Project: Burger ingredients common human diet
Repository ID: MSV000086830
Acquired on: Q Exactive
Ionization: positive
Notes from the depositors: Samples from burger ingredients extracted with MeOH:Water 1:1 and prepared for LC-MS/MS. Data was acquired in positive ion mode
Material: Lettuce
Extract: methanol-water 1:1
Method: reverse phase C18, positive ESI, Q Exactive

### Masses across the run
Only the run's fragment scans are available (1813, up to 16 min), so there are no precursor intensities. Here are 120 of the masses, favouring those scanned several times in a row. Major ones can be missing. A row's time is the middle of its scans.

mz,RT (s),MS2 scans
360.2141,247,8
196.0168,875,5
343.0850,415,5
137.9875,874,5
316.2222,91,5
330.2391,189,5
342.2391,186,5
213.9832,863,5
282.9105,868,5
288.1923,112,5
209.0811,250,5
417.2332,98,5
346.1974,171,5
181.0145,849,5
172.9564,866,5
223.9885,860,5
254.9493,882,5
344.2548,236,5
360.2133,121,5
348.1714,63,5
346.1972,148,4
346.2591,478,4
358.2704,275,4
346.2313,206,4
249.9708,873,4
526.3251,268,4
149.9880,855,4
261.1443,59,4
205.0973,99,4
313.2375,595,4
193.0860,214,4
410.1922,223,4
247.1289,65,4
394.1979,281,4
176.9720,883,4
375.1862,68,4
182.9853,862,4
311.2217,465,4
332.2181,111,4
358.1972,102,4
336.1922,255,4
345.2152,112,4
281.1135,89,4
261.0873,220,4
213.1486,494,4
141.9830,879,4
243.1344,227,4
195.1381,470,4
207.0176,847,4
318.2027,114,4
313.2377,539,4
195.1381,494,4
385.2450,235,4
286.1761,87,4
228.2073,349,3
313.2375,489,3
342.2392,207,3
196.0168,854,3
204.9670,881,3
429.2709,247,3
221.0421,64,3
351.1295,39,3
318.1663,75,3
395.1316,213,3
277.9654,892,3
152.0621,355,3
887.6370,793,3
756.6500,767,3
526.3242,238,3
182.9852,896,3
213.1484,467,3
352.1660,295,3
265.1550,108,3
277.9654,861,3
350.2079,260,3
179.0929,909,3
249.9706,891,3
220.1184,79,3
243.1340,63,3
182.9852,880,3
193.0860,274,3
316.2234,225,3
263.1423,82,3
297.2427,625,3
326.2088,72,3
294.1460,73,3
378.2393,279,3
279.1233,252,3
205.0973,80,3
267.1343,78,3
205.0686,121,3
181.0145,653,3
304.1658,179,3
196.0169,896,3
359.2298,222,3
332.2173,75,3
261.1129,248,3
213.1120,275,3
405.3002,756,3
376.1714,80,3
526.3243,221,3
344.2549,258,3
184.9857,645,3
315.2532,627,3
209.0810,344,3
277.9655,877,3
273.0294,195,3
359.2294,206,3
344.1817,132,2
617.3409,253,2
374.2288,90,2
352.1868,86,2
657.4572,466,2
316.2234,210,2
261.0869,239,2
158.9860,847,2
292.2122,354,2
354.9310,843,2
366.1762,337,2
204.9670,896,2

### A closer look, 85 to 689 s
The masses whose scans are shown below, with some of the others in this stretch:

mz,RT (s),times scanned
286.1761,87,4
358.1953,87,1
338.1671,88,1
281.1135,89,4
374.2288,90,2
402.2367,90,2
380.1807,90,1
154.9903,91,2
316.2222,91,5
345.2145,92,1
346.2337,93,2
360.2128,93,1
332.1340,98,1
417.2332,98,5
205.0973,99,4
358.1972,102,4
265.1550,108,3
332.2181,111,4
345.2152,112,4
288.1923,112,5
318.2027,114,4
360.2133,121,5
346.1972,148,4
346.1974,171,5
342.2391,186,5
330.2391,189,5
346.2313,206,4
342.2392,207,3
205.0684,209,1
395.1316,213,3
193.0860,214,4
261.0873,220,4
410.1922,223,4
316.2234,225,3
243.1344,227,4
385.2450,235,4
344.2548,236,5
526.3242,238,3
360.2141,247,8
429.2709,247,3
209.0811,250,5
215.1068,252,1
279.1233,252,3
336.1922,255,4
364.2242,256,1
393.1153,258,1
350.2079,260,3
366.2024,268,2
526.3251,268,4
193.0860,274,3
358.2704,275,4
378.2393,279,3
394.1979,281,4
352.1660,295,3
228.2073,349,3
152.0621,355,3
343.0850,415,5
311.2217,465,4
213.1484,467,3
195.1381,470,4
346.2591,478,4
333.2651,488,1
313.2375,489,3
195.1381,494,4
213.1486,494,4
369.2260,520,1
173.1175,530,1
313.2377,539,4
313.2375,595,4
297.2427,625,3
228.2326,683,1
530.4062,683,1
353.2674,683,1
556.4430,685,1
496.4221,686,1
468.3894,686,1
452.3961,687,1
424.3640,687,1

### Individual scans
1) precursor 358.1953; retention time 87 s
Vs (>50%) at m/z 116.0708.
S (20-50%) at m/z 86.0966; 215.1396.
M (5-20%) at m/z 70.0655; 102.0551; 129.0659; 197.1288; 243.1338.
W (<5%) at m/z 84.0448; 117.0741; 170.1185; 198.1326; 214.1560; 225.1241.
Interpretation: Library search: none. Formula: undetermined. Low-mass fragments fit 129.0659 C5H9N2O2+, 116.0708 C5H10NO2+, 102.0551 C4H8NO2+, 86.0966 C5H12N+, 70.0655 C4H8N+.

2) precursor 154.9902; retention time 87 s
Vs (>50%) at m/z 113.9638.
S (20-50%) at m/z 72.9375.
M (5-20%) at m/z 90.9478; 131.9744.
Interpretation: Reads as inorganic or metal-containing ion.

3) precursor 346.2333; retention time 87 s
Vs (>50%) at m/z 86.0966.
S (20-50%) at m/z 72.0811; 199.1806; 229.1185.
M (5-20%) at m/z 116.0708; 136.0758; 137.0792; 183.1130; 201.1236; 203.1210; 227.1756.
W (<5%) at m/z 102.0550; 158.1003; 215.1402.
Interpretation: Tentatively Leu-Thr-Ile, CCC(C)C(NC(=O)C(NC(=O)C(N)CC(C)C)C(C)O)C(=O)O or a related isomer (C16H31N3O5, [M+H]+).
Fragment ions:
- m/z 229.1185 C10H17N2O4+
- m/z 227.1756 C12H23N2O2+
- m/z 215.1402 C10H19N2O3+
- m/z 201.1236 C9H17N2O3+
- m/z 199.1806 C11H23N2O+
- m/z 183.1130 C9H15N2O2+
- m/z 136.0758 C8H10NO+
- m/z 116.0708 C5H10NO2+
- m/z 102.0550 C4H8NO2+
- m/z 86.0966 C5H12N+
- m/z 72.0811 C4H10N+

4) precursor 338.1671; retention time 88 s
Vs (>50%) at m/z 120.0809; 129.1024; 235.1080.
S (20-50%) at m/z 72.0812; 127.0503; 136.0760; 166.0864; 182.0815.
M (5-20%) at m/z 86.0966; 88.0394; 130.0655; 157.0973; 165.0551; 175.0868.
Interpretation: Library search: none. Formula: undetermined. Low-mass fragments fit 157.0973 C7H13N2O2+, 136.0760 C8H10NO+, 130.0655 C9H8N+, 129.1024 C6H13N2O+, 127.0503 C5H7N2O2+, 120.0809 C8H10N+, 88.0394 C3H6NO2+, 86.0966 C5H12N+, 72.0812 C4H10N+.

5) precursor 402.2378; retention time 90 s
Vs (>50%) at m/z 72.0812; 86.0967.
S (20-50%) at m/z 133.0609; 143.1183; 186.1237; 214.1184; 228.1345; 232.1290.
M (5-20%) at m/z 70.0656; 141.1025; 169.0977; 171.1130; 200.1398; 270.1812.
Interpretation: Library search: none. Formula: undetermined. Low-mass fragments fit 171.1130 C8H15N2O2+, 169.0977 C8H13N2O2+, 143.1183 C7H15N2O+, 141.1025 C7H13N2O+, 86.0967 C5H12N+, 72.0812 C4H10N+, 70.0656 C4H8N+.

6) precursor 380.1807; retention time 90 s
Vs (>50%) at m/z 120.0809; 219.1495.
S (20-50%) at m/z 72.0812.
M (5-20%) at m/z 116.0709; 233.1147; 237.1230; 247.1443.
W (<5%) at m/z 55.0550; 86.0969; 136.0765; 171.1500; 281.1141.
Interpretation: Tentatively Val-Phe-Asp, CC(C)C(N)C(=O)NC(Cc1ccccc1)C(=O)NC(CC(=O)O)C(=O)O or a related isomer (C18H25N3O6, [M+H]+). Class: Polypeptides.
Fragment ions:
- m/z 247.1443 C14H19N2O2+
- m/z 237.1230 C12H17N2O3+
- m/z 219.1495 C13H19N2O+
- m/z 136.0765 C8H10NO+
- m/z 120.0809 C8H10N+
- m/z 116.0709 C5H10NO2+
- m/z 72.0812 C4H10N+

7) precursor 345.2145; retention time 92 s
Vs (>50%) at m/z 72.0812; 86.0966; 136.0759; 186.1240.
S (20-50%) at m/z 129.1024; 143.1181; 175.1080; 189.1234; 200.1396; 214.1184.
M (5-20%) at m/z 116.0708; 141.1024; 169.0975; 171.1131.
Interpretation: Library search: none. Formula: undetermined. Low-mass fragments fit 171.1131 C8H15N2O2+, 169.0975 C8H13N2O2+, 143.1181 C7H15N2O+, 141.1024 C7H13N2O+, 136.0759 C8H10NO+, 129.1024 C6H13N2O+, 116.0708 C5H10NO2+, 86.0966 C5H12N+, 72.0812 C4H10N+.

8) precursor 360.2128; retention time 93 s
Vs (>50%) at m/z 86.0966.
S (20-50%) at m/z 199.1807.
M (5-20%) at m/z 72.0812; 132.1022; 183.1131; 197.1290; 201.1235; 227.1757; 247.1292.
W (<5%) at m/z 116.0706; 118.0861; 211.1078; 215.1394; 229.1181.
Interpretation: Ion C16H30N3O6+, likely [M+H]+ of C16H29N3O6; structure open.
Fragment ions:
- m/z 247.1292 C10H19N2O5+
- m/z 227.1757 C12H23N2O2+
- m/z 215.1394 C10H19N2O3+
- m/z 201.1235 C9H17N2O3+
- m/z 199.1807 C11H23N2O+
- m/z 197.1290 C10H17N2O2+
- m/z 183.1131 C9H15N2O2+
- m/z 132.1022 C6H14NO2+
- m/z 118.0861 C5H12NO2+
- m/z 86.0966 C5H12N+
- m/z 72.0812 C4H10N+
Possible structures for C16H29N3O6 [M+H]+ (probability):
- Ile-Ile-Asp, CCC(C)C(N)C(=O)NC(C(=O)NC(CC(=O)O)C(=O)O)C(C)CC (0.11)
- Ile-Leu-Asp, CCC(C)C(N)C(=O)NC(CC(C)C)C(=O)NC(CC(=O)O)C(=O)O (0.09)
- Leu-Ile-Asp, CCC(C)C(NC(=O)C(N)CC(C)C)C(=O)NC(CC(=O)O)C(=O)O (0.08)
- Leu-Leu-Asp, CC(C)CC(N)C(=O)NC(CC(C)C)C(=O)NC(CC(=O)O)C(=O)O (0.06)
- not listed (0.66)

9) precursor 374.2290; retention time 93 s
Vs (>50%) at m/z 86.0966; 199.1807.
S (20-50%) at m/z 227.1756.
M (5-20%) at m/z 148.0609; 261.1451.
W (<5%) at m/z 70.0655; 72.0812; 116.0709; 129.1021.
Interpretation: Tentatively Ile-Ile-Glu, CCC(C)C(N)C(=O)NC(C(=O)NC(CCC(=O)O)C(=O)O)C(C)CC or a related isomer (C17H31N3O6, [M+H]+).
Fragment ions:
- m/z 261.1451 C11H21N2O5+
- m/z 227.1756 C12H23N2O2+
- m/z 199.1807 C11H23N2O+
- m/z 148.0609 C5H10NO4+
- m/z 86.0966 C5H12N+
Possible structures for C17H31N3O6 [M+H]+ (probability):
- Ile-Ile-Glu, CCC(C)C(N)C(=O)NC(C(=O)NC(CCC(=O)O)C(=O)O)C(C)CC (0.17)
- Leu-Leu-Glu, CC(C)CC(N)C(=O)NC(CC(C)C)C(=O)NC(CCC(=O)O)C(=O)O (0.10)
- Ile-Leu-Glu, CCC(C)C(N)C(=O)NC(CC(C)C)C(=O)NC(CCC(=O)O)C(=O)O (0.07)
- Leu-Ile-Glu, CCC(C)C(NC(=O)C(N)CC(C)C)C(=O)NC(CCC(=O)O)C(=O)O (0.05)
- not listed (0.61)

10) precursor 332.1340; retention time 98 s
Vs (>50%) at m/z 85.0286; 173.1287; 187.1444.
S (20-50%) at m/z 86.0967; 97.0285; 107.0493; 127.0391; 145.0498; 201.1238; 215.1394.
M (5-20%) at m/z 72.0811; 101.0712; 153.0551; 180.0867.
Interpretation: Ion formula C14H22NO8+; adduct and structure open.
Fragment ions:
- m/z 180.0867 C6H14NO5+
- m/z 153.0551 C8H9O3+
- m/z 145.0498 C6H9O4+
- m/z 127.0391 C6H7O3+
- m/z 107.0493 C7H7O+
- m/z 97.0285 C5H5O2+
- m/z 85.0286 C4H5O2+

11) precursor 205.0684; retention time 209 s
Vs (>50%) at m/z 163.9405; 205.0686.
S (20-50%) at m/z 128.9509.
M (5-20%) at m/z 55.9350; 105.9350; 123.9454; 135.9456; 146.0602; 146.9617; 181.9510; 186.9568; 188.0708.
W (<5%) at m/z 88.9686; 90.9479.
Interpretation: Tentative composition C6H14NaO6+. Much of the strong signal is not assigned to this ion.

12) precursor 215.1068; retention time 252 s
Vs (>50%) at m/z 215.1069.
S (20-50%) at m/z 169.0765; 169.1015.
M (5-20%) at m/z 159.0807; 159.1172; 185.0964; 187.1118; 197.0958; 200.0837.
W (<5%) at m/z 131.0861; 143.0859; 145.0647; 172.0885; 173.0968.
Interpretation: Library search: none. Formula: undetermined. Neutral losses: H2O to 197.0958, CO to 187.1118, CH2O to 185.0964, CH2O2 to 169.1015. Low-mass fragments fit 169.1015 C13H13+, 169.0765 C11H9N2+, 159.1172 C12H15+, 143.0859 C11H11+, 131.0861 C10H11+.

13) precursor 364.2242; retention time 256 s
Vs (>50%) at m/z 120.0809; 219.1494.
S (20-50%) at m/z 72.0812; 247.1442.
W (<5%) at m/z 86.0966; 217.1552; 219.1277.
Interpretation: Tentatively Val-Phe-Val, CC(C)C(N)C(=O)NC(Cc1ccccc1)C(=O)NC(C(=O)O)C(C)C or a related isomer (C19H29N3O4, [M+H]+). Class: Polypeptides.
Fragment ions:
- m/z 247.1442 C14H19N2O2+
- m/z 219.1494 C13H19N2O+
- m/z 217.1552 C10H21N2O3+
- m/z 120.0809 C8H10N+
- m/z 72.0812 C4H10N+

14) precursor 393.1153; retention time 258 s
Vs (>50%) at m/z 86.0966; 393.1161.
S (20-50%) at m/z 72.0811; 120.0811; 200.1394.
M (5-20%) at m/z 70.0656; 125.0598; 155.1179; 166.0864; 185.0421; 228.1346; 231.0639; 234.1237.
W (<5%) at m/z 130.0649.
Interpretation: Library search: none. Formula: undetermined. Low-mass fragments fit 155.1179 C8H15N2O+, 125.0598 C7H9O2+, 120.0811 C8H10N+, 86.0966 C5H12N+, 72.0811 C4H10N+, 70.0656 C4H8N+.

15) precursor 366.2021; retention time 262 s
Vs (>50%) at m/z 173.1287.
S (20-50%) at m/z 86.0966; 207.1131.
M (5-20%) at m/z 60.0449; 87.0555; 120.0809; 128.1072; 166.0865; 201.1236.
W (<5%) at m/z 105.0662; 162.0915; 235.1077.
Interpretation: Tentatively Ser-Leu-Phe, CC(C)CC(NC(=O)C(N)CO)C(=O)NC(Cc1ccccc1)C(=O)O or a related isomer (C18H27N3O5, [M+H]+).
Fragment ions:
- m/z 207.1131 C11H15N2O2+
- m/z 201.1236 C9H17N2O3+
- m/z 173.1287 C8H17N2O2+
- m/z 166.0865 C9H12NO2+
- m/z 128.1072 C7H14NO+
- m/z 120.0809 C8H10N+
- m/z 87.0555 C3H7N2O+
- m/z 86.0966 C5H12N+
- m/z 60.0449 C2H6NO+
Possible structures for C18H27N3O5 [M+H]+ (probability):
- Ser-Leu-Phe, CC(C)CC(NC(=O)C(N)CO)C(=O)NC(Cc1ccccc1)C(=O)O (0.26)
- Ser-Ile-Phe, CCC(C)C(NC(=O)C(N)CO)C(=O)NC(Cc1ccccc1)C(=O)O (0.07)
- not listed (0.67)

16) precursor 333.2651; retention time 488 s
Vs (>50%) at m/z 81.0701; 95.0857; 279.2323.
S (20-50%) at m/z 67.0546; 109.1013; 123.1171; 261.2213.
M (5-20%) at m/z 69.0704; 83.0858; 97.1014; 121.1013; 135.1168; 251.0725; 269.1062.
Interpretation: Tentative composition C18H37O5+. This scan alone may not settle the call.
Fragment ions:
- m/z 279.2323 C18H31O2+ (3 H2O lost)
- m/z 261.2213 C18H29O+
- m/z 135.1168 C10H15+
- m/z 123.1171 C9H15+
- m/z 121.1013 C9H13+
- m/z 109.1013 C8H13+
- m/z 97.1014 C7H13+
- m/z 95.0857 C7H11+
- m/z 83.0858 C6H11+
- m/z 81.0701 C6H9+
- m/z 69.0704 C5H9+
- m/z 67.0546 C5H7+

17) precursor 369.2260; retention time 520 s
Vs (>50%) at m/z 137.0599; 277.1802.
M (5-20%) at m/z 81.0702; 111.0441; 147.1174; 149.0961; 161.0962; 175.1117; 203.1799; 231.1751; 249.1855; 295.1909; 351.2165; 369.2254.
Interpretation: Ion C20H33O6+, likely [M+H]+ of C20H32O6; structure open.
Fragment ions:
- m/z 369.2254 precursor
- m/z 351.2165 C20H31O5+ (H2O lost)
- m/z 295.1909 C17H27O4+ (C3H6O2 lost)
- m/z 277.1802 C17H25O3+ (C3H8O3 lost)
- m/z 249.1855 C16H25O2+
- m/z 231.1751 C16H23O+
- m/z 203.1799 C15H23+
- m/z 175.1117 C12H15O+
- m/z 161.0962 C11H13O+
- m/z 149.0961 C10H13O+
- m/z 147.1174 C11H15+
- m/z 137.0599 C8H9O2+
- m/z 111.0441 C6H7O2+
- m/z 81.0702 C6H9+

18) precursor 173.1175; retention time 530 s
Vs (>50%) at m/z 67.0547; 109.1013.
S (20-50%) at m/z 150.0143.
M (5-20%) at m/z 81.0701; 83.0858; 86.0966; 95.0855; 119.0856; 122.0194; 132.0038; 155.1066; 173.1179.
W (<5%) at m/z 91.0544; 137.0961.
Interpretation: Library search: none. Formula: undetermined. Neutral losses: CH2O2 + H2O to 109.1013. Low-mass fragments fit 155.1066 C9H15O2+, 109.1013 C8H13+, 95.0855 C7H11+, 83.0858 C6H11+, 81.0701 C6H9+, 67.0547 C5H7+.

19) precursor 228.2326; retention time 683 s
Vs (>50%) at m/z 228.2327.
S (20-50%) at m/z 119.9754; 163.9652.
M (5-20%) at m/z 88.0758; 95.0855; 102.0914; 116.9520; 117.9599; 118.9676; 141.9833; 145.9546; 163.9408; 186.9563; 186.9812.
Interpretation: Ion formula C14H30NO+; adduct and structure open.

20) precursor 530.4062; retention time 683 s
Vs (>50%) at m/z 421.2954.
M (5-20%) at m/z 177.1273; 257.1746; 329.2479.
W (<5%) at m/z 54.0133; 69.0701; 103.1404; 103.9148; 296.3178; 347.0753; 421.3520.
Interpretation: Ion formula C29H56NO7+; adduct and structure open. This scan alone may not settle the call. Much of the strong signal is not assigned to this ion.

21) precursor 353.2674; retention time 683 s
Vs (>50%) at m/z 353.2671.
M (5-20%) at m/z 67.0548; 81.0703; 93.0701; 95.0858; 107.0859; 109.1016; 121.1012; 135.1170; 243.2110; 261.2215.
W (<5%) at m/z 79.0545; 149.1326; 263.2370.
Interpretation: Tentatively the lipid MG 18:3 (C21H36O4, [M+H]+).
Fragment ions:
- m/z 353.2671 precursor
- m/z 263.2370 C18H31O+ (C3H6O3 lost)
- m/z 261.2215 C18H29O+ (C3H8O3 lost)
- m/z 243.2110 C18H27+
- m/z 149.1326 C11H17+
- m/z 135.1170 C10H15+
- m/z 121.1012 C9H13+
- m/z 109.1016 C8H13+
- m/z 107.0859 C8H11+
- m/z 95.0858 C7H11+
- m/z 93.0701 C7H9+
- m/z 81.0703 C6H9+
- m/z 79.0545 C6H7+
- m/z 67.0548 C5H7+

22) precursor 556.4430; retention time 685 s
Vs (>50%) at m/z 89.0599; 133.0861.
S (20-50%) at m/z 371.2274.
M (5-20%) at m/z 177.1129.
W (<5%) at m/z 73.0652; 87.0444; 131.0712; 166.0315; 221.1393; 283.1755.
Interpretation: [M+NH4]+ of C28H58O9; probably Octaethylene glycol monododecyl ether, CCCCCCCCCCCCOCCOCCOCCOCCOCCOCCOCCOCCO or a near isomer. Class: Organooxygen compounds.
Fragment ions:
- m/z 371.2274 C16H35O9+
- m/z 283.1755 C12H27O7+
- m/z 177.1129 C8H17O4+
- m/z 133.0861 C6H13O3+
- m/z 89.0599 C4H9O2+
- m/z 87.0444 C4H7O2+

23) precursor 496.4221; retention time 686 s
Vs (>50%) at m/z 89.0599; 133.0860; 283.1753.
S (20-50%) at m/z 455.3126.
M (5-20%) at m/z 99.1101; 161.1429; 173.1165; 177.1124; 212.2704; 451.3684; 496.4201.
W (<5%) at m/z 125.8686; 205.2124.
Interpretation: Ion C26H58NO7+, likely [M+NH4]+ of C26H54O7; structure open.
Fragment ions:
- m/z 496.4201 precursor
- m/z 283.1753 C12H27O7+
- m/z 173.1165 C9H17O3+

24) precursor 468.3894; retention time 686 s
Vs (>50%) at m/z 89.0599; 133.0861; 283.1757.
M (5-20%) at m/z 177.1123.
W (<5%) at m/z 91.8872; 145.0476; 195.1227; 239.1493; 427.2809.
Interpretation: Ion C24H54NO7+, likely [M+NH4]+ of C24H50O7; structure open. Class: Organooxygen compounds.
Fragment ions:
- m/z 283.1757 C12H27O7+
- m/z 239.1493 C10H23O6+
- m/z 195.1227 C8H19O5+
Possible structures for C24H50O7 [M+NH4]+ (probability):
- Hexaethylene glycol monododecyl ether, CCCCCCCCCCCCOCCOCCOCCOCCOCCOCCO (0.38)
- CCCCCCCCCCC(C)OCCOCCOCCOCCOCCOCCO (in silico) (0.05)
- not listed (0.57)

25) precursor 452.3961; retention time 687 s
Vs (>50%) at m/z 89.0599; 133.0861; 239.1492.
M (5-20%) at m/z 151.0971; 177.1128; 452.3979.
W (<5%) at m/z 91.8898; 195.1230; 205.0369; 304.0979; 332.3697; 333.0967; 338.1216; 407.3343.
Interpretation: [M+NH4]+ of C24H50O6; probably CCCCCCCCCCCCCCOCCOCCOCCOCCOCCO or a near isomer. Class: Organooxygen compounds.
Fragment ions:
- m/z 452.3979 precursor
- m/z 239.1492 C10H23O6+
- m/z 151.0971 C6H15O4+

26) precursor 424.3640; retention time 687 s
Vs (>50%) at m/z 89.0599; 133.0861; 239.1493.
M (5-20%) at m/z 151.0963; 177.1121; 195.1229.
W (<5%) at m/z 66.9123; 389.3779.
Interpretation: [M+NH4]+ of C22H46O6; probably Laureth-5, CCCCCCCCCCCCOCCOCCOCCOCCOCCO or a near isomer. Class: Organooxygen compounds.
Fragment ions:
- m/z 239.1493 C10H23O6+
- m/z 195.1229 C8H19O5+
- m/z 151.0963 C6H15O4+
Possible structures for C22H46O6 [M+NH4]+ (probability):
- Laureth-5, CCCCCCCCCCCCOCCOCCOCCOCCOCCO (0.49)
- CCCCCCCCCCC(C)OCCOCCOCCOCCOCCO (0.17)
- CCCCCCCCCC(CC)OCCOCCOCCOCCOCCO (0.09)
- CCCCCCCC(CCCC)OCCOCCOCCOCCOCCO (0.04)
- not listed (0.21)

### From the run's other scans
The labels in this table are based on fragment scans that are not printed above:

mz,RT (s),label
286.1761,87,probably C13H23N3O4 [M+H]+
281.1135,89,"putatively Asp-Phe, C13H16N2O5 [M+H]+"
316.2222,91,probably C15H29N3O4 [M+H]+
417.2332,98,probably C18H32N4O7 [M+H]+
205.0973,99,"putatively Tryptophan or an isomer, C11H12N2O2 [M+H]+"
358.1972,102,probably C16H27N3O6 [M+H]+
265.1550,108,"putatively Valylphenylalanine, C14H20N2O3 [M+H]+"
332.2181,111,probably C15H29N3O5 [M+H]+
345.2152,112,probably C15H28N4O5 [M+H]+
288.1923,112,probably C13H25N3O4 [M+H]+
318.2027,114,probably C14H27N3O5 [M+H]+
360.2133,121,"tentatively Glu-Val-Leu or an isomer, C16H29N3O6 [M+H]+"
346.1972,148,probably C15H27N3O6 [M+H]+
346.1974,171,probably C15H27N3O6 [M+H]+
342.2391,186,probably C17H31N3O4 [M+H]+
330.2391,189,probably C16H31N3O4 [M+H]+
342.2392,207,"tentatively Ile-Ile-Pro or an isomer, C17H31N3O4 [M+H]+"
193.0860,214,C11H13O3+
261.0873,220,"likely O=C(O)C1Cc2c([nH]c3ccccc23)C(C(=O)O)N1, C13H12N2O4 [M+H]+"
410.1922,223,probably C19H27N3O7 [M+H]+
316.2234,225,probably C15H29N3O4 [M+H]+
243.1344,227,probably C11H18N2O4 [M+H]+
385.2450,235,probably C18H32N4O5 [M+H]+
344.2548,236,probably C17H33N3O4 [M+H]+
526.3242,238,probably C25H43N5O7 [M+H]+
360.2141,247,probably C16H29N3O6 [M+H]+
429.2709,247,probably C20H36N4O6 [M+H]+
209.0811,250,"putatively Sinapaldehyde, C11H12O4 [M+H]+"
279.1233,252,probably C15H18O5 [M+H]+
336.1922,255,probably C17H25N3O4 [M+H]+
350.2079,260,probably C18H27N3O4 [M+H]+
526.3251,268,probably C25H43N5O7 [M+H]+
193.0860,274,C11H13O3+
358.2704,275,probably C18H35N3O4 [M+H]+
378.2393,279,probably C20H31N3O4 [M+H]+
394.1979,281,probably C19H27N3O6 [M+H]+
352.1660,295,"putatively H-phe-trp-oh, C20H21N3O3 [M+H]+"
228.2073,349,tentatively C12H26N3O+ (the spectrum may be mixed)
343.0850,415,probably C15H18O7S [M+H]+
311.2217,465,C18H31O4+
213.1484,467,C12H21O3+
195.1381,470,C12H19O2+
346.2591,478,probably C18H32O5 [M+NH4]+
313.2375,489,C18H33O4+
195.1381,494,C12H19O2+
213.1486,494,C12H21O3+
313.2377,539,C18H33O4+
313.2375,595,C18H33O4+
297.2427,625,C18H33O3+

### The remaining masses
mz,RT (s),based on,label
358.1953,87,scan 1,unlabelled
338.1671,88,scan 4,unlabelled
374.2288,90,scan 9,"tentatively Ile-Ile-Glu or an isomer, C17H31N3O6 [M+H]+"
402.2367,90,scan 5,unlabelled
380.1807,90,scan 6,"tentatively Val-Phe-Asp or an isomer, C18H25N3O6 [M+H]+"
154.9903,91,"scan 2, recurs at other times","probably an inorganic or metal-containing ion (perhaps background, or a peak's tail)"
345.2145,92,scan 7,unlabelled
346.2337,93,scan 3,"tentatively Leu-Thr-Ile or an isomer, C16H31N3O5 [M+H]+"
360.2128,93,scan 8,probably C16H29N3O6 [M+H]+
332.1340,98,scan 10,C14H22NO8+
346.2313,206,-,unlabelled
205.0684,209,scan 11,tentatively C6H14NaO6+ (the spectrum may be mixed)
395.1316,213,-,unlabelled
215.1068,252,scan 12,unlabelled
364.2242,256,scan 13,"tentatively Val-Phe-Val or an isomer, C19H29N3O4 [M+H]+"
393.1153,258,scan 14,unlabelled
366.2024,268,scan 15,"tentatively Ser-Leu-Phe or an isomer, C18H27N3O5 [M+H]+"
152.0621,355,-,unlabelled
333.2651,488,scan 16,tentatively C18H37O5+
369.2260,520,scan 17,probably C20H32O6 [M+H]+
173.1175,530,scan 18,unlabelled
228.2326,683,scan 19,probably C14H30NO+
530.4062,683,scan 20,probably C29H56NO7+ (the spectrum may be mixed)
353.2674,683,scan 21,"tentatively MG 18:3, C21H36O4 [M+H]+"
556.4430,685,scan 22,"likely Octaethylene glycol monododecyl ether or an isomer, C28H58O9 [M+NH4]+, usually a lab contaminant"
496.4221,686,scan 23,probably C26H54O7 [M+NH4]+
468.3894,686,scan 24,probably C24H50O7 [M+NH4]+
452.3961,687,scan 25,"likely CCCCCCCCCCCCCCOCCOCCOCCOCCOCCO or an isomer, C24H50O6 [M+NH4]+, usually a lab contaminant"
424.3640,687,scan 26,"likely Laureth-5 or an isomer, C22H46O6 [M+NH4]+, usually a lab contaminant"